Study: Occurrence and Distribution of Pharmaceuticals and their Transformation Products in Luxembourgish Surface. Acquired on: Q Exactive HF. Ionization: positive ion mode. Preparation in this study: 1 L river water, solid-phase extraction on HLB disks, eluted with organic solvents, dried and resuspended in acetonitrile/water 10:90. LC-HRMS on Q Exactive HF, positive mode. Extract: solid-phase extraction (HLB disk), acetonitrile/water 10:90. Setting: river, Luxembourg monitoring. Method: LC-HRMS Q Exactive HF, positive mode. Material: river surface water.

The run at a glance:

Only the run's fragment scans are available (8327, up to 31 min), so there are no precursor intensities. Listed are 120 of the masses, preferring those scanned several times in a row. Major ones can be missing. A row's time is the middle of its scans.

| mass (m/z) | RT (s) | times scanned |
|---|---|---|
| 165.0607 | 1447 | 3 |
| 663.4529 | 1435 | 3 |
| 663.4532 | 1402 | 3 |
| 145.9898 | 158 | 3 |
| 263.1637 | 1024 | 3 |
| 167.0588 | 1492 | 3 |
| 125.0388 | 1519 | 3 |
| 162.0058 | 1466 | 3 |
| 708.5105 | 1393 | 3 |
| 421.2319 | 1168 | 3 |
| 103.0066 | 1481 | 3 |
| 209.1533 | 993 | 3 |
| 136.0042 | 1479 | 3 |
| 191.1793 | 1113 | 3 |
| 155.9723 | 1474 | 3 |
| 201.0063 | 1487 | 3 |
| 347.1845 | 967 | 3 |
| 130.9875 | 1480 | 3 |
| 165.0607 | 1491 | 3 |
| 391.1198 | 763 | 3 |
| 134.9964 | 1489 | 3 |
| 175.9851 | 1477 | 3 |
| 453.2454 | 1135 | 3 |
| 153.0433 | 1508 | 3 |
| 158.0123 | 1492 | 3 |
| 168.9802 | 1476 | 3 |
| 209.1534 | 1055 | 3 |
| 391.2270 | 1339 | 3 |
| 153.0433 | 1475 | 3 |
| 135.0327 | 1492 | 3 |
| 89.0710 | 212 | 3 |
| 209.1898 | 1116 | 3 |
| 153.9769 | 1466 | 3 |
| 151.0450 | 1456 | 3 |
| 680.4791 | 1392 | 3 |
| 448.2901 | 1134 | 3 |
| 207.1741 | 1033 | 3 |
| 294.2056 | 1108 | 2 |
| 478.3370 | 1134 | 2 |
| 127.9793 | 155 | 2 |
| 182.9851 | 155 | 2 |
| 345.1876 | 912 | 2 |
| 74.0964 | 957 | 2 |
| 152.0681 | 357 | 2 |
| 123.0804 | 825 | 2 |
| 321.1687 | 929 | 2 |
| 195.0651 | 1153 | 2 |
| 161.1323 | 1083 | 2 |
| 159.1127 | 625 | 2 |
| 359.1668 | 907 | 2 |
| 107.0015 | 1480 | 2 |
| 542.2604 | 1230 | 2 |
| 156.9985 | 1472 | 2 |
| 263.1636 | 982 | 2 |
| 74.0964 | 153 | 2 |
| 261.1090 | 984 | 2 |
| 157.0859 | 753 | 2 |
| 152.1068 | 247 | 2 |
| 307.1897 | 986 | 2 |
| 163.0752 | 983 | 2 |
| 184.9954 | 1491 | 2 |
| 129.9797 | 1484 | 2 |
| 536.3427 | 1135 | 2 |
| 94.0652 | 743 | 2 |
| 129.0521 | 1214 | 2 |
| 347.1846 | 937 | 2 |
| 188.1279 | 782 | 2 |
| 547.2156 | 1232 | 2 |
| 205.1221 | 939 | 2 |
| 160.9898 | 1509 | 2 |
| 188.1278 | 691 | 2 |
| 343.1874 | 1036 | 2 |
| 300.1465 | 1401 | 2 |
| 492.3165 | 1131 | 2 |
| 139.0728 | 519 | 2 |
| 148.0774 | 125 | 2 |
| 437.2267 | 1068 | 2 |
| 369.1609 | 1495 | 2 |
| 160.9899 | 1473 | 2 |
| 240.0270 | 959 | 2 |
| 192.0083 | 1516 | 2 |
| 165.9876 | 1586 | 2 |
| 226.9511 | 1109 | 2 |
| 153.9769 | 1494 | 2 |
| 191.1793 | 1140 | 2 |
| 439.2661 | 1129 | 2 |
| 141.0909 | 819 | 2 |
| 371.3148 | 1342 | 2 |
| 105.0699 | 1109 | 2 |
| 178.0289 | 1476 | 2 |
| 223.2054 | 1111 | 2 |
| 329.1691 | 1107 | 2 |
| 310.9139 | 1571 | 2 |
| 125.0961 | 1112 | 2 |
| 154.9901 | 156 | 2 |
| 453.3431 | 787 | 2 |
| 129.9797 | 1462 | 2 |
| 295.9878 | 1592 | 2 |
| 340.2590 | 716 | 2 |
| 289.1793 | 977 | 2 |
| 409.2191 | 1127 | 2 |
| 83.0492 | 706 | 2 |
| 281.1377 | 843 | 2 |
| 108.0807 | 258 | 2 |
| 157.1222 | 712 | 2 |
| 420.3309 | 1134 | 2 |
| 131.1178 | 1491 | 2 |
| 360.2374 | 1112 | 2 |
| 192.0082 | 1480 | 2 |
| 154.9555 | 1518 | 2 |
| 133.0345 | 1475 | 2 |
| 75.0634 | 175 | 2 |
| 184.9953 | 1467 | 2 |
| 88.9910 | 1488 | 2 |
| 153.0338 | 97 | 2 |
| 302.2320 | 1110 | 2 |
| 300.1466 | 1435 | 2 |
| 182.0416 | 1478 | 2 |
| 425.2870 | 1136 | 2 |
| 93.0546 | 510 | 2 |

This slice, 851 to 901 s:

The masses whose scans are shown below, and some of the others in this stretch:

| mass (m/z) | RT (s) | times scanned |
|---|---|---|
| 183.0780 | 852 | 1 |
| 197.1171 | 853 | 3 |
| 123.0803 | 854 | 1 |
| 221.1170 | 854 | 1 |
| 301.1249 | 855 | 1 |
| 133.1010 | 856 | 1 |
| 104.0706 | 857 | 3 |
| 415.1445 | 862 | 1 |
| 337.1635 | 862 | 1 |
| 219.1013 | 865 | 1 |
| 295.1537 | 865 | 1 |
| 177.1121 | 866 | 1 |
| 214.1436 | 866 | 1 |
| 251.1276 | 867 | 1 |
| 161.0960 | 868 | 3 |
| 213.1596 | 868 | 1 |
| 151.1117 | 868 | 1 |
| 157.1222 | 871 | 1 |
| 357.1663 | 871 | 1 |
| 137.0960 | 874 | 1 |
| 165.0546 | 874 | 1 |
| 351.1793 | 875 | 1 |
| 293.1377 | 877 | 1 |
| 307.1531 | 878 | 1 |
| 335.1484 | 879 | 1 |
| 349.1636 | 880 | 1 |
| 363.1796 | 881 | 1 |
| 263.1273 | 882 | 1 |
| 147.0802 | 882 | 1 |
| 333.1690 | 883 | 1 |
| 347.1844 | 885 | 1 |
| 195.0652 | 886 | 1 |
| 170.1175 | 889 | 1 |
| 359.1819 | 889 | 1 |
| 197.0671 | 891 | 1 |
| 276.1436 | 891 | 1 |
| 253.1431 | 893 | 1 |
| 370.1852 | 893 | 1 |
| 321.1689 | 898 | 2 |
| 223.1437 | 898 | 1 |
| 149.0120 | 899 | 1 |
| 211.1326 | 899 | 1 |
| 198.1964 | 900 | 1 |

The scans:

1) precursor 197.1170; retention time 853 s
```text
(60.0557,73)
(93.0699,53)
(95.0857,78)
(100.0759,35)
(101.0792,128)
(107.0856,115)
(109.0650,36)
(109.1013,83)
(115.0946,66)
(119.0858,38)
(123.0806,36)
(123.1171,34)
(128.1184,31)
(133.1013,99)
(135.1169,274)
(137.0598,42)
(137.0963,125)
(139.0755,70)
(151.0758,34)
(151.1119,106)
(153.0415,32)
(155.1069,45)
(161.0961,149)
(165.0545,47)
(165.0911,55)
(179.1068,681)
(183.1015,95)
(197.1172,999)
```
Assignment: Tentative: Loliolide (C11H16O3, [M+H]+), CC1(C)CC(O)CC2(C)OC(=O)C=C12, or a close isomer. Compound class: Organoheterocyclic compounds / Benzofurans.
Peak assignments:
  197.1172 precursor
  179.1068 C11H15O2+ (H2O lost)
  161.0961 C11H13O+ (2 H2O lost)
  151.1119 C10H15O+ (CH2O2 lost)
  151.0758 C9H11O2+ (C2H6O lost)
  137.0963 C9H13O+ (C2H4O2 lost)
  137.0598 C8H9O2+ (C3H8O lost)
  135.1169 C10H15+ (CH2O3 lost)
  133.1013 C10H13+ (CH2O2 + H2O lost)
  123.1171 C9H15+ (C2H2O3 lost)
  123.0806 C8H11O+ (C3H6O2 lost)
  119.0858 C9H11+ (C2H6O3 lost)
  109.1013 C8H13+ (C3H4O3 lost)
  109.0650 C7H9O+ (C4H8O2 lost)
  107.0856 C8H11+ (C3H6O3 lost)
  95.0857 C7H11+
  93.0699 C7H9+

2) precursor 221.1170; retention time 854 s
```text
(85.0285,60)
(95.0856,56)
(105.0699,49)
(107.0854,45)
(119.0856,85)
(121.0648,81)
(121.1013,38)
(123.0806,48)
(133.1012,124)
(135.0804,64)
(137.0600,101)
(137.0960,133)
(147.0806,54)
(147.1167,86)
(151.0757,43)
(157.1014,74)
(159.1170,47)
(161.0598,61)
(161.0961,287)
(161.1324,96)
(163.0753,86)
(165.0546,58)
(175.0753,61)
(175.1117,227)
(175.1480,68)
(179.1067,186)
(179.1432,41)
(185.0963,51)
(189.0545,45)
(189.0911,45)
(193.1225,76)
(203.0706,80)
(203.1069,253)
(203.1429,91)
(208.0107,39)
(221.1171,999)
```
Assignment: Ion formula C13H17O3+; adduct and structure open.
Peak assignments:
  221.1171 precursor
  203.1069 C13H15O2+ (H2O lost)
  193.1225 C12H17O2+ (CO lost)
  189.0911 C12H13O2+ (CH4O lost)
  185.0963 C13H13O+ (2 H2O lost)
  179.1067 C11H15O2+ (C2H2O lost)
  175.1117 C12H15O+ (CH2O2 lost)
  175.0753 C11H11O2+ (C2H6O lost)
  165.0546 C9H9O3+ (C4H8 lost)
  163.0753 C10H11O2+ (C3H6O lost)
  161.0961 C11H13O+ (C2H4O2 lost)
  161.0598 C10H9O2+ (C3H8O lost)
  159.1170 C12H15+ (CH2O3 lost)
  157.1014 C12H13+ (CH2O2 + H2O lost)
  151.0757 C9H11O2+ (C4H6O lost)
  147.1167 C11H15+ (C2H2O3 lost)
  147.0806 C10H11O+ (C3H6O2 lost)
  137.0960 C9H13O+ (C4H4O2 lost)
  137.0600 C8H9O2+ (C5H8O lost)
  135.0804 C9H11O+ (C4H6O2 lost)
  133.1012 C10H13+ (C3H4O3 lost)
  123.0806 C8H11O+ (C5H6O2 lost)
  121.1013 C9H13+
  121.0648 C8H9O+
  119.0856 C9H11+
  107.0854 C8H11+
  105.0699 C8H9+
  95.0856 C7H11+
  85.0285 C4H5O2+

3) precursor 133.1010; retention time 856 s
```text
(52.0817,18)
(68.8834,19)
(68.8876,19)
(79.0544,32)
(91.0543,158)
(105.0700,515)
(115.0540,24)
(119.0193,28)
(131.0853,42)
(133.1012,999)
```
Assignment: Ion formula C10H13+; adduct and structure open.
Peak assignments:
  133.1012 precursor
  105.0700 C8H9+ (C2H4 lost)
  91.0543 C7H7+ (C3H6 lost)
  79.0544 C6H7+ (C4H6 lost)

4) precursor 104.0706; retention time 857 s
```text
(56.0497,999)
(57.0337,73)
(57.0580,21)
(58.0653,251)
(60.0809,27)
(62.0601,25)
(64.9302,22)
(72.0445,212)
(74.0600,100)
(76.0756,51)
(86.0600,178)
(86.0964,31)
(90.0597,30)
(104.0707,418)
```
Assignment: Ion C4H10NO2+, likely [M+H]+ of C4H9NO2; structure open.
Peak assignments:
  104.0707 precursor
  86.0600 C4H8NO+ (H2O lost)
  76.0756 C3H10NO+ (CO lost)
  74.0600 C3H8NO+ (CH2O lost)
  72.0445 C3H6NO+ (CH4O lost)
  58.0653 C3H8N+ (CH2O2 lost)
  57.0337 C3H5O+ (CH5NO lost)
  56.0497 C3H6N+ (CH4O2 lost)

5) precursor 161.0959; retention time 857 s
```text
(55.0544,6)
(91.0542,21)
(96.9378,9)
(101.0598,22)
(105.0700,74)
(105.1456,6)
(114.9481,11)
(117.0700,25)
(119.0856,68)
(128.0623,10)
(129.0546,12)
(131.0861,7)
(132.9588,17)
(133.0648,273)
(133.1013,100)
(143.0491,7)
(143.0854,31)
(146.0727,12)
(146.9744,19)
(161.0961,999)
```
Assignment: Ion formula C11H13O+; adduct and structure open.
Peak assignments:
  161.0961 precursor
  143.0854 C11H11+ (H2O lost)
  133.1013 C10H13+ (CO lost)
  133.0648 C9H9O+ (C2H4 lost)
  119.0856 C9H11+ (C2H2O lost)
  117.0700 C9H9+ (C2H4O lost)
  105.0700 C8H9+ (C3H4O lost)
  91.0542 C7H7+ (C4H6O lost)

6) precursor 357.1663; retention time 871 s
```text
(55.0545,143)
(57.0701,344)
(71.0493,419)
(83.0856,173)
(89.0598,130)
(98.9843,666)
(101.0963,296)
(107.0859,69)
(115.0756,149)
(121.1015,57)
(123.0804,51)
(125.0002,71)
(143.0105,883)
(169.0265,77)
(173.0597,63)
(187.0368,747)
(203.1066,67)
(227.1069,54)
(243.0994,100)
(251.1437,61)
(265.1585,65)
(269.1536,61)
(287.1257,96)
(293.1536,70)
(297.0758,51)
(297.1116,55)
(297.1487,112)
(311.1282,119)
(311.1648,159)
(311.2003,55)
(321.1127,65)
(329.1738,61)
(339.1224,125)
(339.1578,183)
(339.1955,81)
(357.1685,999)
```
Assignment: Best ion formula, uncertain: C19H26NaO5+. This ion alone may not settle the call.
Peak assignments:
  357.1685 precursor
  339.1578 C19H24NaO4+ (H2O lost)
  329.1738 C18H26NaO4+ (CO lost)
  297.1487 C19H21O3+
  287.1257 C15H20NaO4+ (C4H6O lost)
  269.1536 C18H21O2+
  265.1585 C19H21O+
  251.1437 C18H19O+
  243.0994 C13H16NaO3+
  227.1069 C15H15O2+
  203.1066 C13H15O2+
  187.0368 C9H8NaO3+
  173.0597 C11H9O2+
  169.0265 C9H6NaO2+
  143.0105 C7H4NaO2+
  123.0804 C8H11O+
  121.1015 C9H13+
  115.0756 C6H11O2+
  107.0859 C8H11+
  101.0963 C6H13O+
  83.0856 C6H11+
  71.0493 C4H7O+
  57.0701 C4H9+
  55.0545 C4H7+

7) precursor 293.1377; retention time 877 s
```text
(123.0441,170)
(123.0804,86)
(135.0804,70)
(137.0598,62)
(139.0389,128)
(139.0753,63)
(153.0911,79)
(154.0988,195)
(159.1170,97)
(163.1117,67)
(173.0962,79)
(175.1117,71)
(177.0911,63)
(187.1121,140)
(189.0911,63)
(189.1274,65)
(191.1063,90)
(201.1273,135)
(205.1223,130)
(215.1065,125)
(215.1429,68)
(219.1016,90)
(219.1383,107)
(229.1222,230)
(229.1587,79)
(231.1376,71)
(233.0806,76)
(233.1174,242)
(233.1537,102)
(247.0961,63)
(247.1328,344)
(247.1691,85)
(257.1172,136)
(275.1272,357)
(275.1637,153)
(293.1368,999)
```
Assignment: Ion formula C16H21O5+; adduct and structure open.
Peak assignments:
  293.1368 precursor
  275.1272 C16H19O4+ (H2O lost)
  257.1172 C16H17O3+ (2 H2O lost)
  247.1328 C15H19O3+ (CH2O2 lost)
  247.0961 C14H15O4+ (C2H6O lost)
  233.1174 C14H17O3+ (C2H4O2 lost)
  233.0806 C13H13O4+ (C3H8O lost)
  231.1376 C15H19O2+ (CH2O3 lost)
  229.1222 C15H17O2+ (CH2O2 + H2O lost)
  219.1383 C14H19O2+ (C2H2O3 lost)
  219.1016 C13H15O3+ (C3H6O2 lost)
  215.1429 C15H19O+ (CH2O4 lost)
  215.1065 C14H15O2+ (C2H6O3 lost)
  205.1223 C13H17O2+ (C3H4O3 lost)
  201.1273 C14H17O+ (C2H4O4 lost)
  191.1063 C12H15O2+
  189.1274 C13H17O+
  189.0911 C12H13O2+
  187.1121 C13H15O+
  177.0911 C11H13O2+
  175.1117 C12H15O+
  173.0962 C12H13O+
  163.1117 C11H15O+
  159.1170 C12H15+
  153.0911 C9H13O2+
  139.0753 C8H11O2+
  139.0389 C7H7O3+
  137.0598 C8H9O2+
  135.0804 C9H11O+
  123.0804 C8H11O+
  123.0441 C7H7O2+

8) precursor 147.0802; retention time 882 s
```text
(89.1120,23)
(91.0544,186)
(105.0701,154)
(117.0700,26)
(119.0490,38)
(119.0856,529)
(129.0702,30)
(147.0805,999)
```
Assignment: Ion formula C10H11O+; adduct and structure open.
Peak assignments:
  147.0805 precursor
  129.0702 C10H9+ (H2O lost)
  119.0856 C9H11+ (CO lost)
  119.0490 C8H7O+ (C2H4 lost)
  117.0700 C9H9+ (CH2O lost)
  105.0701 C8H9+ (C2H2O lost)
  91.0544 C7H7+ (C3H4O lost)

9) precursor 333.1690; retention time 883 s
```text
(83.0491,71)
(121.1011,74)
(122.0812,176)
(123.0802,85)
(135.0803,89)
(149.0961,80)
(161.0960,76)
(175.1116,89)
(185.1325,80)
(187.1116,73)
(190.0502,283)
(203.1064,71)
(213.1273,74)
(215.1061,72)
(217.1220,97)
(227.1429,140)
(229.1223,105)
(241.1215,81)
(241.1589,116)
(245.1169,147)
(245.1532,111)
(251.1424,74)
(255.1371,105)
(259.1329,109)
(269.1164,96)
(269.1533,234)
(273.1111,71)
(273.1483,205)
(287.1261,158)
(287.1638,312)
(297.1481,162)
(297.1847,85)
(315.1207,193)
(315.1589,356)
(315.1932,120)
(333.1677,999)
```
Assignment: Neutral losses: H2O to 315.1589, CH2O2 to 287.1638, C2H4O2 to 273.1483, CH2O2 + H2O to 269.1533. Fragments with one fitting formula: 149.0961 C10H13O+, 135.0803 C9H11O+, 123.0802 C8H11O+, 122.0812 C4H12NO3+, 121.1011 C9H13+, 83.0491 C5H7O+. No confident formula. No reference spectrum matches.

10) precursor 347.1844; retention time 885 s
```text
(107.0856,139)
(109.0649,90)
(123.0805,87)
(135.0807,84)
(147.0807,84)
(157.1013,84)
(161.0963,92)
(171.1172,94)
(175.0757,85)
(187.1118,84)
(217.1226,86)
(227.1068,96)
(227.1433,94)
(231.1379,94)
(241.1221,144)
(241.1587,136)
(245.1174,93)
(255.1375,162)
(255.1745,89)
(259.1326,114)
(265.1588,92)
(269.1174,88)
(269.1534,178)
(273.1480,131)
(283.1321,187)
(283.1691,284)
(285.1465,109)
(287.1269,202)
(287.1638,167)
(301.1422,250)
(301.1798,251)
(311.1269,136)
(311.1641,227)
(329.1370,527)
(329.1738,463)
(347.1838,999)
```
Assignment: Ion C20H27O5+, likely [M+H]+ of C20H26O5; structure open.
Peak assignments:
  347.1838 precursor
  329.1738 C20H25O4+ (H2O lost)
  311.1641 C20H23O3+ (2 H2O lost)
  301.1798 C19H25O3+ (CH2O2 lost)
  287.1638 C18H23O3+ (C2H4O2 lost)
  287.1269 C17H19O4+ (C3H8O lost)
  283.1691 C19H23O2+ (CH2O2 + H2O lost)
  283.1321 C18H19O3+
  273.1480 C17H21O3+ (C3H6O2 lost)
  269.1534 C18H21O2+ (C2H6O3 lost)
  269.1174 C17H17O3+
  265.1588 C19H21O+
  259.1326 C16H19O3+ (C4H8O2 lost)
  255.1745 C18H23O+ (C2H4O4 lost)
  255.1375 C17H19O2+ (C3H8O3 lost)
  245.1174 C15H17O3+
  241.1587 C17H21O+
  241.1221 C16H17O2+
  231.1379 C15H19O2+
  227.1433 C16H19O+
  227.1068 C15H15O2+
  217.1226 C14H17O2+
  187.1118 C13H15O+
  175.0757 C11H11O2+
  171.1172 C13H15+
  161.0963 C11H13O+
  157.1013 C12H13+
  147.0807 C10H11O+
  135.0807 C9H11O+
  123.0805 C8H11O+
  109.0649 C7H9O+
  107.0856 C8H11+

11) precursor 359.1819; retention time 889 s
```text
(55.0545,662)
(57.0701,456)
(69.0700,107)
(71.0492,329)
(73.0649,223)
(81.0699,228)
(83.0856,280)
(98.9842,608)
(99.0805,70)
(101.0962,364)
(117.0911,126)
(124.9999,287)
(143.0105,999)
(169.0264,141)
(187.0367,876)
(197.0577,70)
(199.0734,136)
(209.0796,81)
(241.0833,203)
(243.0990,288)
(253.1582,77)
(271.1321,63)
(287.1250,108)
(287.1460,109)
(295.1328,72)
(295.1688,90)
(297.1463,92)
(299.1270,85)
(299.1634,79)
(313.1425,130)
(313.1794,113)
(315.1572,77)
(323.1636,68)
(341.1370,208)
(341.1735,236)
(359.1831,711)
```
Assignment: Level 3: related to the [M+H]+ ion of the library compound, CCCCOCCOP(=O)(OCCOCCCC)OCCOCCC(C)O, with -C4H8 (-56.0626 Da). Formula C14H31O8P, [M+H]+. The formula is firmer than the structure.
Peak assignments:
  359.1831 precursor
  341.1735 C14H30O7P+ (H2O lost)
  315.1572 C12H28O7P+ (C2H4O lost)
  297.1463 C12H26O6P+ (C2H6O2 lost)
  287.1250 C10H24O7P+ (C4H8O lost)
  243.0990 C8H20O6P+
  241.0833 C8H18O6P+
  199.0734 C6H16O5P+
  197.0577 C6H14O5P+
  187.0367 C4H12O6P+
  169.0264 C4H10O5P+
  143.0105 C2H8O5P+
  124.9999 C2H6O4P+
  117.0911 C6H13O2+
  101.0962 C6H13O+
  99.0805 C6H11O+
  98.9842 H4O4P+
  83.0856 C6H11+
  81.0699 C6H9+
  73.0649 C4H9O+
  71.0492 C4H7O+
  69.0700 C5H9+
  57.0701 C4H9+
  55.0545 C4H7+

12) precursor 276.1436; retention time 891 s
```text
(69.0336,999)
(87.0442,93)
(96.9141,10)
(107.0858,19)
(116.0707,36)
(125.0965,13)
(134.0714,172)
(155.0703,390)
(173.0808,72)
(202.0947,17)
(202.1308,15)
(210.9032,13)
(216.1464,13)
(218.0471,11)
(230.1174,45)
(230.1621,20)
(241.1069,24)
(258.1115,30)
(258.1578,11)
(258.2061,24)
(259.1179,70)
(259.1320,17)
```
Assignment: Ion C12H22NO6+, likely [M+NH4]+ of C12H18O6; structure open.
Peak assignments:
  259.1179 C12H19O6+ (NH3 lost)
  173.0808 C8H13O4+
  155.0703 C8H11O3+
  87.0442 C4H7O2+
  69.0336 C4H5O+
Chance of each structure for C12H18O6 [M+NH4]+:
  3,8,12-trimethyl-1,5,9-trioxacyclododecane-2,6,10-trione, CC1CC(=O)OCC(C)C(=O)OC(C)CC(=O)O1 10%
  C=C(C)C(=O)OCC(O)C(O)COC(=O)C(=C)C 8%
  4,8,12-trimethyl-1,5,9-trioxacyclododecane-2,6,10-trione, CC1CC(=O)OC(C)CC(=O)OC(C)CC(=O)O1 8%
  CC=CC(=O)OCC(O)C(O)COC(=O)C=CC 7%
  3-[3-[(Z)-but-2-enoyl]oxybutanoyloxy]butanoic acid, CC=CC(=O)OC(C)CC(=O)OC(C)CC(=O)O 5%
  none of these 62%

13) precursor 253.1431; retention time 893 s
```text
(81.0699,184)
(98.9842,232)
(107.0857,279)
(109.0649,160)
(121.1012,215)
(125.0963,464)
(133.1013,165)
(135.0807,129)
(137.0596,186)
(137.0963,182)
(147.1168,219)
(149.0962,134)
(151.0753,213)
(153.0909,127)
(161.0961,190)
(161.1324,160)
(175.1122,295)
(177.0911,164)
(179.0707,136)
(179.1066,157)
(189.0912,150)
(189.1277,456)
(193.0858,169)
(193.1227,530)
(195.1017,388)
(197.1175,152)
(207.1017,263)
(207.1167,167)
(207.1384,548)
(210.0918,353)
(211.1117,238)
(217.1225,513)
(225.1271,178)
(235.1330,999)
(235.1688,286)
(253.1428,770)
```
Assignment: Ion formula C14H21O4+; adduct and structure open. This ion alone may not settle the call.
Peak assignments:
  253.1428 precursor
  235.1330 C14H19O3+ (H2O lost)
  217.1225 C14H17O2+ (2 H2O lost)
  207.1384 C13H19O2+ (CH2O2 lost)
  207.1017 C12H15O3+ (C2H6O lost)
  197.1175 C11H17O3+ (C3H4O lost)
  195.1017 C11H15O3+ (C3H6O lost)
  193.1227 C12H17O2+ (C2H4O2 lost)
  193.0858 C11H13O3+ (C3H8O lost)
  189.1277 C13H17O+ (CH2O2 + H2O lost)
  189.0912 C12H13O2+
  179.1066 C11H15O2+ (C3H6O2 lost)
  179.0707 C10H11O3+ (C4H10O lost)
  177.0911 C11H13O2+ (C3H8O2 lost)
  175.1122 C12H15O+ (C2H6O3 lost)
  161.1324 C12H17+ (C2H4O4 lost)
  161.0961 C11H13O+ (C3H8O3 lost)
  153.0909 C9H13O2+
  151.0753 C9H11O2+
  149.0962 C10H13O+
  147.1168 C11H15+
  137.0963 C9H13O+
  137.0596 C8H9O2+
  135.0807 C9H11O+
  133.1013 C10H13+
  125.0963 C8H13O+
  121.1012 C9H13+
  109.0649 C7H9O+
  107.0857 C8H11+
  81.0699 C6H9+

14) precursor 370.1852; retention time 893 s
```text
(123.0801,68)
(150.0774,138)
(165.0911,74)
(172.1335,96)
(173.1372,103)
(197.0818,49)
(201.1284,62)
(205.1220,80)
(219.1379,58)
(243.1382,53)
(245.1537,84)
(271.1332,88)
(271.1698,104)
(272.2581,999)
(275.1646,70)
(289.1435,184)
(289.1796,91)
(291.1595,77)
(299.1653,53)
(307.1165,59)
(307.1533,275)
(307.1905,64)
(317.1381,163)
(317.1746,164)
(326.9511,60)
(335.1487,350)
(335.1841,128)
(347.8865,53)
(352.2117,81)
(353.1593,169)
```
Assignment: Neutral losses: NH3 to 353.1593, H2O + NH3 to 335.1487. Fragments with one fitting formula: 172.1335 C9H18NO2+, 150.0774 C6H8N5+. No confident formula. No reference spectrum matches.

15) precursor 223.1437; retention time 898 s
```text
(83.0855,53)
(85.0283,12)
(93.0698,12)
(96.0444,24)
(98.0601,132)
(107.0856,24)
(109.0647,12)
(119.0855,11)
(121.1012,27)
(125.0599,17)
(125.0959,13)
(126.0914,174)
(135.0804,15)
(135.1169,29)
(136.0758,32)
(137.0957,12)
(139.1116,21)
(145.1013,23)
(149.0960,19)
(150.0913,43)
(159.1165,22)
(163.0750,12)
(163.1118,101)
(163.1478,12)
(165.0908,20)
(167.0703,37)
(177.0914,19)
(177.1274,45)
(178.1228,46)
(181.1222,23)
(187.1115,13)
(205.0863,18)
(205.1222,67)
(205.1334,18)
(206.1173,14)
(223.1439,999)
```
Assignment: Best ion formula, uncertain: C12H19N2O2+. This scan alone may not settle the call.
Peak assignments:
  223.1439 precursor
  206.1173 C12H16NO2+ (NH3 lost)
  205.1334 C12H17N2O+ (H2O lost)
  181.1222 C11H17O2+ (CH2N2 lost)
  178.1228 C11H16NO+ (CH3NO lost)
  177.0914 C11H13O2+ (CH6N2 lost)
  165.0908 C10H13O2+ (C2H6N2 lost)
  163.1118 C11H15O+ (CH4N2O lost)
  163.0750 C10H11O2+ (C2H8N2 lost)
  150.0913 C9H12NO+ (C3H7NO lost)
  149.0960 C10H13O+ (C2H6N2O lost)
  145.1013 C11H13+ (CH6N2O2 lost)
  139.1116 C9H15O+ (C3H4N2O lost)
  137.0957 C9H13O+ (C3H6N2O lost)
  136.0758 C8H10NO+ (C4H9NO lost)
  135.1169 C10H15+ (C2H4N2O2 lost)
  135.0804 C9H11O+ (C3H8N2O lost)
  126.0914 C7H12NO+ (C5H7NO lost)
  125.0959 C8H13O+ (C4H6N2O lost)
  125.0599 C7H9O2+ (C5H10N2 lost)
  121.1012 C9H13+
  119.0855 C9H11+
  109.0647 C7H9O+
  107.0856 C8H11+
  98.0601 C5H8NO+
  96.0444 C5H6NO+
  93.0698 C7H9+
  85.0283 C4H5O2+
  83.0855 C6H11+

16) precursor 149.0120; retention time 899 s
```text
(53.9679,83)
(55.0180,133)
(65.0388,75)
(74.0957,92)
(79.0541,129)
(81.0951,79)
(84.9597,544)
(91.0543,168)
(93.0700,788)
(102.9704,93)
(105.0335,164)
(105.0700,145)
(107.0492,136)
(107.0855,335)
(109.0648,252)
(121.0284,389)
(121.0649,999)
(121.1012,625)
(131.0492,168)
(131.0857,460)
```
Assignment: Fragments with one fitting formula: 55.0180 C3H3O+. No confident formula. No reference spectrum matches.

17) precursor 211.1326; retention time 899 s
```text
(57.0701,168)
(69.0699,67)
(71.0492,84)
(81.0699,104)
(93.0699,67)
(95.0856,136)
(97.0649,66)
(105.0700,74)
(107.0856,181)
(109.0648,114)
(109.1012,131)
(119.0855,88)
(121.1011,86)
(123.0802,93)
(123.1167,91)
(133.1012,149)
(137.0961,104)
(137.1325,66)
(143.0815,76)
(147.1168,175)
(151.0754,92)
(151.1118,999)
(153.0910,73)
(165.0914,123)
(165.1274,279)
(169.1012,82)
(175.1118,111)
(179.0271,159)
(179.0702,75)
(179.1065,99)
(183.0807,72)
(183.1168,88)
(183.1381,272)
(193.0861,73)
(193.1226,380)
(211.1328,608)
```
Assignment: Ion C12H19O3+, likely [M+H]+ of C12H18O3; structure open. This scan alone may not settle the call.
Peak assignments:
  211.1328 precursor
  193.1226 C12H17O2+ (H2O lost)
  183.1381 C11H19O2+ (CO lost)
  179.1065 C11H15O2+ (CH4O lost)
  175.1118 C12H15O+ (2 H2O lost)
  165.1274 C11H17O+ (CH2O2 lost)
  165.0914 C10H13O2+ (C2H6O lost)
  153.0910 C9H13O2+ (C3H6O lost)
  151.1118 C10H15O+ (C2H4O2 lost)
  151.0754 C9H11O2+ (C3H8O lost)
  147.1168 C11H15+ (CH2O2 + H2O lost)
  137.1325 C10H17+ (C2H2O3 lost)
  137.0961 C9H13O+ (C3H6O2 lost)
  133.1012 C10H13+ (C2H6O3 lost)
  123.1167 C9H15+ (C3H4O3 lost)
  123.0802 C8H11O+ (C4H8O2 lost)
  121.1011 C9H13+ (C3H6O3 lost)
  119.0855 C9H11+ (C3H8O3 lost)
  109.1012 C8H13+
  109.0648 C7H9O+
  107.0856 C8H11+
  105.0700 C8H9+
  97.0649 C6H9O+
  95.0856 C7H11+
  93.0699 C7H9+
  81.0699 C6H9+
  71.0492 C4H7O+
  69.0699 C5H9+
  57.0701 C4H9+
Chance of each structure for C12H18O3 [M+H]+:
  Jasmonic acid, CCC=CCC1C(=O)CCC1CC(=O)O 15%
  none of these 85%

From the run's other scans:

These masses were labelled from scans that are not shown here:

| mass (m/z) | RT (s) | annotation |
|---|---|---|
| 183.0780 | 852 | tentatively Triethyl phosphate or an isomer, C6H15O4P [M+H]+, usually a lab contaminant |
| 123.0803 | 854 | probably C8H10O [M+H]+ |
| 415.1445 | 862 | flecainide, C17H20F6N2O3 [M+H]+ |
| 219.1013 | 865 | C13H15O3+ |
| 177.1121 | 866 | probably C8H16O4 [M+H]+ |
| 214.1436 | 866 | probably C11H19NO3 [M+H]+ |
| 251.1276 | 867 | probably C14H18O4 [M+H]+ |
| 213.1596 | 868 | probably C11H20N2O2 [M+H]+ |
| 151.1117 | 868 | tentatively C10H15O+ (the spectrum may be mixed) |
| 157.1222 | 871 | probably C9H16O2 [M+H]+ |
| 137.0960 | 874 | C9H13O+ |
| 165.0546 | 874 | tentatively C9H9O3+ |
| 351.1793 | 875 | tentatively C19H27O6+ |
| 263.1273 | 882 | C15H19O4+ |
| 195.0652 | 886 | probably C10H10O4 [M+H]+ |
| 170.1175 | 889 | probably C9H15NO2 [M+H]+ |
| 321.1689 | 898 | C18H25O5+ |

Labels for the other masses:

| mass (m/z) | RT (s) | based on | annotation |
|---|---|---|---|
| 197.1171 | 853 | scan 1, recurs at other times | tentatively Loliolide or an isomer, C11H16O3 [M+H]+ (perhaps background, or a peak's tail) |
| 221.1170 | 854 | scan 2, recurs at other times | C13H17O3+ (perhaps background, or a peak's tail) |
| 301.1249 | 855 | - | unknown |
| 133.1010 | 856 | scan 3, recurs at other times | C10H13+ (perhaps background, or a peak's tail) |
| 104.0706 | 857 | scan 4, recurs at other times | probably C4H9NO2 [M+H]+ (perhaps background, or a peak's tail) |
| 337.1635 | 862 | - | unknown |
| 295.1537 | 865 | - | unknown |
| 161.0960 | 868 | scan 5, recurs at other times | C11H13O+ (perhaps background, or a peak's tail) |
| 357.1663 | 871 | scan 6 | tentatively C19H26NaO5+ |
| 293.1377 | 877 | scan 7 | C16H21O5+ |
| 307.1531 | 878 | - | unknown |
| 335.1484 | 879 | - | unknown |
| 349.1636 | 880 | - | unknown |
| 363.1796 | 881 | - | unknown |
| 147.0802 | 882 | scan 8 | C10H11O+ |
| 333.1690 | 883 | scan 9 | unknown |
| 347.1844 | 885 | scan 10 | probably C20H26O5 [M+H]+ |
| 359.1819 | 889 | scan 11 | probably C14H31O8P [M+H]+ |
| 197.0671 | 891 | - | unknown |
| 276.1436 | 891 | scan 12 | probably C12H18O6 [M+NH4]+ |
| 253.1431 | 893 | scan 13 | probably C14H21O4+ |
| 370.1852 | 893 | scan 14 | unknown |
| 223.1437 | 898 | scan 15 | tentatively C12H19N2O2+ |
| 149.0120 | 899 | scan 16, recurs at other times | unknown (perhaps background, or a peak's tail) |
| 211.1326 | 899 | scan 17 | probably C12H18O3 [M+H]+ |
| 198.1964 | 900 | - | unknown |